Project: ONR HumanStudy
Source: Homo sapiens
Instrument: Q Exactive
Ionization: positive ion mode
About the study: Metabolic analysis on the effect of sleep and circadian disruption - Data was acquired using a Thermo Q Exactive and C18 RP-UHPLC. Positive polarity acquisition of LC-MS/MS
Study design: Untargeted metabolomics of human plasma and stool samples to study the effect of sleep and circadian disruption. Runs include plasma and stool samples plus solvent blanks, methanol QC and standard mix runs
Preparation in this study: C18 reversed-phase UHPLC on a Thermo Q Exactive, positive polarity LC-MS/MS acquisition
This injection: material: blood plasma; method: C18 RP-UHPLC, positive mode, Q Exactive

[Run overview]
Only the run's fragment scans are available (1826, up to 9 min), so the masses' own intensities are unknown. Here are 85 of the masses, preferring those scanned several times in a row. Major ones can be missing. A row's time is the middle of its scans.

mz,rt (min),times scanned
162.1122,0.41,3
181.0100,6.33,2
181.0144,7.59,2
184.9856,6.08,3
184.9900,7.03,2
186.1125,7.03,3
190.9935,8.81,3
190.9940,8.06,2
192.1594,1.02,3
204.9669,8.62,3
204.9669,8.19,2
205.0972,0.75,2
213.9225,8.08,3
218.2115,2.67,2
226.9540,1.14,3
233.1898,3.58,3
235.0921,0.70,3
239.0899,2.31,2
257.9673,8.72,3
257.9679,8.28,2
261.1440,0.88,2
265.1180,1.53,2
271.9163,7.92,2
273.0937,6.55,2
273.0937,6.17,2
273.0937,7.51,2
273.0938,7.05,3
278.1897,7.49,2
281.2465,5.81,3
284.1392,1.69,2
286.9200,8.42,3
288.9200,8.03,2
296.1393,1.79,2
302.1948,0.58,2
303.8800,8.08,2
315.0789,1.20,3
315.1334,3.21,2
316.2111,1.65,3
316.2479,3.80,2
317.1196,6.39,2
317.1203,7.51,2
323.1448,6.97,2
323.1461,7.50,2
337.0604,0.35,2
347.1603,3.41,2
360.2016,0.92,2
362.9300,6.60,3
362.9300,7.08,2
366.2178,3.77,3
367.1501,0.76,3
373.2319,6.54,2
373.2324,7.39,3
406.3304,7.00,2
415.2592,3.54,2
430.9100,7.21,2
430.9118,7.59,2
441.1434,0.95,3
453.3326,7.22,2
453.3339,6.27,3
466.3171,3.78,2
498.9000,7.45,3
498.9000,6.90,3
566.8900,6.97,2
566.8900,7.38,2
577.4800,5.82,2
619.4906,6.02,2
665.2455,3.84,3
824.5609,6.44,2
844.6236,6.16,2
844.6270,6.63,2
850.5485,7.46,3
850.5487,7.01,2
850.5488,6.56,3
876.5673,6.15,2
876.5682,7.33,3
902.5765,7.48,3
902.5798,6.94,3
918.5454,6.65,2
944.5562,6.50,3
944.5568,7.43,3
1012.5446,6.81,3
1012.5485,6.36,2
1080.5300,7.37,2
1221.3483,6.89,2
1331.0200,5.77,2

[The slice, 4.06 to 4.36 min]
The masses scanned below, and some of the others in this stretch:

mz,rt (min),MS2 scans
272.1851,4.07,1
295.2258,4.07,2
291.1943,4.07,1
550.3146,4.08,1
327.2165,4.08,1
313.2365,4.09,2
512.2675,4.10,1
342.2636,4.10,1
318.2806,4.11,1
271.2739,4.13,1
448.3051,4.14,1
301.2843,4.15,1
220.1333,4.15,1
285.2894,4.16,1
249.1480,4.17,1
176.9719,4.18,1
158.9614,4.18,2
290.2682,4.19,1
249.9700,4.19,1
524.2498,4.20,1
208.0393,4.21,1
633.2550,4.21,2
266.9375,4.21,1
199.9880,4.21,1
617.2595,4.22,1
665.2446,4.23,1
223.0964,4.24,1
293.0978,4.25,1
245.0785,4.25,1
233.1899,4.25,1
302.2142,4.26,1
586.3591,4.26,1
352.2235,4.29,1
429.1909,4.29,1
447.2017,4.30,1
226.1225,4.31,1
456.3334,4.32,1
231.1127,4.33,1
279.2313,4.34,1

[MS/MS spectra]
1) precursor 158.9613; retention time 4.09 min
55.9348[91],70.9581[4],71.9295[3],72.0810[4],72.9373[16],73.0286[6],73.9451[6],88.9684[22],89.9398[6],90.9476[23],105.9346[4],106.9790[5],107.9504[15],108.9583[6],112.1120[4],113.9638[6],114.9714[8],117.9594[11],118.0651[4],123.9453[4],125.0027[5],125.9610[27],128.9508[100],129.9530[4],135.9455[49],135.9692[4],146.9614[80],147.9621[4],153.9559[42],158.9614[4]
Reads as salt cluster ion.

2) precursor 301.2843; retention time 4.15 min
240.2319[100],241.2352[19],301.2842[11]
Likely lauramidopropyl dimethylamine oxide, CCCCCCCCCCCC(=O)NCCC[N+](C)(C)[O-] or a close isomer (C17H36N2O2, [M+H]+). Likely class: Fatty Acyls.
Peak formulas, by exact mass: 301.2842 C17H37N2O2+ precursor; 240.2319 C15H30NO+ (C2H7NO lost)

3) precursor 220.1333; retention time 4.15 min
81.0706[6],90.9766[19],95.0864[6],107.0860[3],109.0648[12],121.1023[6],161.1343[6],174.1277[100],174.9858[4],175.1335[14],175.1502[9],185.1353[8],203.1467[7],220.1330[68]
Likely formula C13H17NO2 ([M+H]+, ion C13H18NO2+).
Peak formulas, by exact mass: 220.1330 C13H18NO2+ precursor; 174.1277 C12H16N+ (CH2O2 lost); 109.0648 C7H9O+ (C6H9NO lost); 95.0864 C7H11+ (C6H7NO2 lost); 81.0706 C6H9+ (C7H9NO2 lost)
Possible structures for C13H17NO2 [M+H]+ (probability): Pethidinic acid, CN1CCC(C(=O)O)(c2ccccc2)CC1 (14%); not listed (86%)

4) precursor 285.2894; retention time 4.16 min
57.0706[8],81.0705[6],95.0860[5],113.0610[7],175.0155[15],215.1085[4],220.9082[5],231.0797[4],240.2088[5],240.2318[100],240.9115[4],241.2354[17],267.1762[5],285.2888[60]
Likely formula C17H36N2O ([M+H]+, ion C17H37N2O+).
Peak formulas, by exact mass: 285.2888 C17H37N2O+ precursor; 240.2318 C15H30NO+ (C2H7N lost); 95.0860 C7H11+; 81.0705 C6H9+; 57.0706 C4H9+
Possible structures for C17H36N2O [M+H]+ (probability): N-[2-(dimethylamino)ethyl]tridecanamide, CCCCCCCCCCCCC(=O)NCCN(C)C (15%); N-[3-(Dimethylamino)propyl]dodecanamide, CCCCCCCCCCCC(=O)NCCCN(C)C (14%); not listed (71%)

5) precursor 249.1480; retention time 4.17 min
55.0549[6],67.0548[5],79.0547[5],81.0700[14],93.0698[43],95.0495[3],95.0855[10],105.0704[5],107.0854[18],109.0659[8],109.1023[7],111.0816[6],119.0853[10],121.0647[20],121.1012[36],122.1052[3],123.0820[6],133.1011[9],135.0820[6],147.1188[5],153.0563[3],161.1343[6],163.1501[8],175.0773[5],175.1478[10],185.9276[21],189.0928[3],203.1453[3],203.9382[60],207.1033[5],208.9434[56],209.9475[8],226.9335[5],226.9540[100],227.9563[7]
The ion is C15H21O3+. Much of the strong signal is not assigned to this ion.

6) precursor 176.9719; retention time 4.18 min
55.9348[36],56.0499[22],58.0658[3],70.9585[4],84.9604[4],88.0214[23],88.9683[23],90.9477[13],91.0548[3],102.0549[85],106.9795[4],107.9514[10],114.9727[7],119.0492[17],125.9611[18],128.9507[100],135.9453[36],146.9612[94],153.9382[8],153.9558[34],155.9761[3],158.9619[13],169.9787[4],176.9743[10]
Reads as inorganic or metal-containing ion.

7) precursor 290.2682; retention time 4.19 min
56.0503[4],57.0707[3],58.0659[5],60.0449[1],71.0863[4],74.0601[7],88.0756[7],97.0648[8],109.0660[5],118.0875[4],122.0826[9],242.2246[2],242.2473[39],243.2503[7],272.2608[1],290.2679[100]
Likely formula C16H35NO3 ([M+H]+, ion C16H36NO3+). Likely class: Organonitrogen compounds.
Peak formulas, by exact mass: 290.2679 C16H36NO3+ precursor; 242.2473 C15H32NO+ (CH4O2 lost); 97.0648 C6H9O+; 88.0756 C4H10NO+; 74.0601 C3H8NO+; 71.0863 C5H11+; 58.0659 C3H8N+; 57.0707 C4H9+; 56.0503 C3H6N+
Possible structures for C16H35NO3 [M+H]+ (probability): N,N-bis(2-hydroxyethyl)dodecan-1-amine oxide, CCCCCCCCCCCC[N+]([O-])(CCO)CCO (49%); not listed (51%)

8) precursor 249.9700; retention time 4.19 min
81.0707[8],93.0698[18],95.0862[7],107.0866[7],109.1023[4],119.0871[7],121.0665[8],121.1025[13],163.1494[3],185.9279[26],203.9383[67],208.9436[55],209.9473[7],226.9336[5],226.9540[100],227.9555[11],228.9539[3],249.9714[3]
No confident match or formula.

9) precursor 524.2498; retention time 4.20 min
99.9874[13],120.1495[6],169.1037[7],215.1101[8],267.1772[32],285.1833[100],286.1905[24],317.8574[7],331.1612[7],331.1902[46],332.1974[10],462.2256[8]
Likely formula C26H34O10 ([M+NH4]+, ion C26H38NO10+).
Peak formulas, by exact mass: 332.1974 C20H28O4+•; 331.1902 C20H27O4+ (C6H11NO6 lost); 331.1612 C12H27O10+ (C14H11N lost); 285.1833 C19H25O2+

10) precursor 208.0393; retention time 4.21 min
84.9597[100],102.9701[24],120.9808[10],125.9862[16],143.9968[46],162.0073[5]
Probably not a sample metabolite as such: calcium adduct ion, CaC7H10N3O2+.

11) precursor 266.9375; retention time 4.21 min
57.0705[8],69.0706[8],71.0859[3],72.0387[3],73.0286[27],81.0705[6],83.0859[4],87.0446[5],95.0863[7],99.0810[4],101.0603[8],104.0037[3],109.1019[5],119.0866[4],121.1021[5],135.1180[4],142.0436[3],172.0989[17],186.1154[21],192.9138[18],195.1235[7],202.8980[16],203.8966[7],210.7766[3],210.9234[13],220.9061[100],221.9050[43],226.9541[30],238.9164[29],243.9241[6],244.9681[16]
Reads as inorganic or metal-containing ion.

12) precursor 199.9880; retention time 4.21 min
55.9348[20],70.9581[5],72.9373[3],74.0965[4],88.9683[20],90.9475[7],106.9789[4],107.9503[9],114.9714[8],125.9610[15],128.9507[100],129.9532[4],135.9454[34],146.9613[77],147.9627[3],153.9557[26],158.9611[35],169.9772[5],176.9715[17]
Reads as inorganic or metal-containing ion.

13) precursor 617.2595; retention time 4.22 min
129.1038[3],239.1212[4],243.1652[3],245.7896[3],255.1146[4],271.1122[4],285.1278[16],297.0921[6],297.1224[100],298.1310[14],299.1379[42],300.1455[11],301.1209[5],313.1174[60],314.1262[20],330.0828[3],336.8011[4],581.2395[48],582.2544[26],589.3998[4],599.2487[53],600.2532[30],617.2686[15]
Tentative formulas, best first: C32H40F2N2O6P+ 0.84. If right, neutral C32H39F2N2O6P, [M+H]+. If C32H40F2N2O6P+: assigned ions: 599.2487 C32H38F2N2O5P+, 581.2395 C32H36F2N2O4P+. Precursor loses H2O to 599.2487, 2 H2O to 581.2395.

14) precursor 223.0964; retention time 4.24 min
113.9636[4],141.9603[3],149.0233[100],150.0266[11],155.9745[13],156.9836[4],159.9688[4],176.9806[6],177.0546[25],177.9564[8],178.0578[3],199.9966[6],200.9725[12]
Best structure, with high confidence: Diethyl phthalate, CCOC(=O)c1ccccc1C(=O)OCC (C12H14O4, [M+H]+). Likely class: Benzene and substituted derivatives.
Peak formulas, by exact mass: 177.0546 C10H9O3+ (C2H6O lost); 149.0233 C8H5O3+ (C4H10O lost)
Possible structures for C12H14O4 [M+H]+ (probability): Diethyl phthalate, CCOC(=O)c1ccccc1C(=O)OCC (94%); not listed (6%)

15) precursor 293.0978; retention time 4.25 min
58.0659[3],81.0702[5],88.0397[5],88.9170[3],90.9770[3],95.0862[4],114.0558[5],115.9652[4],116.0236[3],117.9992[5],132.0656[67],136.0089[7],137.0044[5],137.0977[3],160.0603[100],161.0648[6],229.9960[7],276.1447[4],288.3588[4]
Likely EDTA, O=C(O)CN(CCN(CC(=O)O)CC(=O)O)CC(=O)O (C10H16N2O8, [M+H]+). Likely class: Carboxylic acids and derivatives.
Peak formulas, by exact mass: 160.0603 C6H10NO4+ (C4H7NO4 lost); 132.0656 C5H10NO3+ (C5H7NO5 lost); 114.0558 C5H8NO2+ (C5H9NO6 lost); 95.0862 C7H11+ (C3H6N2O8 lost); 88.0397 C3H6NO2+; 81.0702 C6H9+
Possible structures for C10H16N2O8 [M+H]+ (probability): EDTA, O=C(O)CN(CCN(CC(=O)O)CC(=O)O)CC(=O)O (72%); not listed (28%)

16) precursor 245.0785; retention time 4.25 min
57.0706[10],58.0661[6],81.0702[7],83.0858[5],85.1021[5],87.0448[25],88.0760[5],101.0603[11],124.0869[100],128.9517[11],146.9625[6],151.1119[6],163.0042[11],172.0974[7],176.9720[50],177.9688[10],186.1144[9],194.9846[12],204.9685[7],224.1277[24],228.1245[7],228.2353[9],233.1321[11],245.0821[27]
Elutes with scan 14, and the two masses fit one molecule, C12H14O4, as [M+H]+ there and [M+Na]+ here. So this ion is probably C12H14NaO4+.

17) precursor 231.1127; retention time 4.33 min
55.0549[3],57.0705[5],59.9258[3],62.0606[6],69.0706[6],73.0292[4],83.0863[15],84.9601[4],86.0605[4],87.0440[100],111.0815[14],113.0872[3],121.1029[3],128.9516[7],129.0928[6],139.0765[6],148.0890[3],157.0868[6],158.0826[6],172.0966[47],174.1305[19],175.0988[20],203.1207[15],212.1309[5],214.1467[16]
The ion is C13H15N2O2+.
Peak formulas, by exact mass: 175.0988 C11H13NO+•; 87.0440 C4H7O2+ (C9H8N2 lost); 83.0863 C6H11+ (C7H4N2O2 lost); 73.0292 C3H5O2+ (C10H10N2 lost); 69.0706 C5H9+ (C8H6N2O2 lost); 62.0606 C2H8NO+ (C11H7NO lost); 57.0705 C4H9+ (C9H6N2O2 lost)

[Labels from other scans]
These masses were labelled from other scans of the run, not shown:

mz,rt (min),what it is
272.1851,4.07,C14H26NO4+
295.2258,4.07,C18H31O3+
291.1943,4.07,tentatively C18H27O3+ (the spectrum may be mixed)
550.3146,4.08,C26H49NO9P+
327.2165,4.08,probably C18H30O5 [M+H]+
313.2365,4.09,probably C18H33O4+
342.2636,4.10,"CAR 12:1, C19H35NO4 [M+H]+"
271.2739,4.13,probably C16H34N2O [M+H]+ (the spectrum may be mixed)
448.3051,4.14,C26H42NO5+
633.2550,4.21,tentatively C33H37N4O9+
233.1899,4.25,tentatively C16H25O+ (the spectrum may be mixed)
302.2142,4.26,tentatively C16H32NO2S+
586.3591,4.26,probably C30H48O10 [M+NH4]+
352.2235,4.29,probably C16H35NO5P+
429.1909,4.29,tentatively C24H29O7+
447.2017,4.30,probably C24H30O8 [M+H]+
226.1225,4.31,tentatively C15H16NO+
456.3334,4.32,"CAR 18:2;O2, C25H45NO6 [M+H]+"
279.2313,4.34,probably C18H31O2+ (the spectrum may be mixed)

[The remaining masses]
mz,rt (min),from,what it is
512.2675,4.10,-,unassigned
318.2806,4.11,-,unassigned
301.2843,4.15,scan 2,"likely lauramidopropyl dimethylamine oxide or an isomer, C17H36N2O2 [M+H]+, usually a lab contaminant"
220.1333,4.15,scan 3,probably C13H17NO2 [M+H]+
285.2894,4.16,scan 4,probably C17H36N2O [M+H]+
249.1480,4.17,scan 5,probably C15H21O3+ (the spectrum may be mixed)
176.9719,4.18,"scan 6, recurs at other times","probably an inorganic or metal-containing ion (perhaps background, or a peak's tail)"
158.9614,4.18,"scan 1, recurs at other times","probably a salt cluster ion (perhaps background, or a peak's tail)"
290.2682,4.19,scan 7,probably C16H35NO3 [M+H]+
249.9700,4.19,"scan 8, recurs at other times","unassigned (perhaps background, or a peak's tail)"
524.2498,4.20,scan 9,probably C26H34O10 [M+NH4]+
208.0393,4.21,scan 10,probably a calcium adduct ion
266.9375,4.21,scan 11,probably an inorganic or metal-containing ion
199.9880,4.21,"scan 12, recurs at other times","probably an inorganic or metal-containing ion (perhaps background, or a peak's tail)"
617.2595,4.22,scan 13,unassigned
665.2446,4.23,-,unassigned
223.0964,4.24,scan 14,"Diethyl phthalate, C12H14O4 [M+H]+, usually a lab contaminant"
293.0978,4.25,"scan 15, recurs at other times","likely EDTA, C10H16N2O8 [M+H]+, usually a lab contaminant (perhaps background, or a peak's tail)"
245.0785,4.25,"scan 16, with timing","probably [M+Na]+ of the molecule that gives 223.0964 (Diethyl phthalate), usually a lab contaminant"
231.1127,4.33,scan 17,C13H15N2O2+

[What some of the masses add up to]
- At 4.24 min, 2 masses probably come from one molecule, Diethyl phthalate (C12H14O4), usually a lab contaminant: 223.0964 [M+H]+ and 245.0785 [M+Na]+.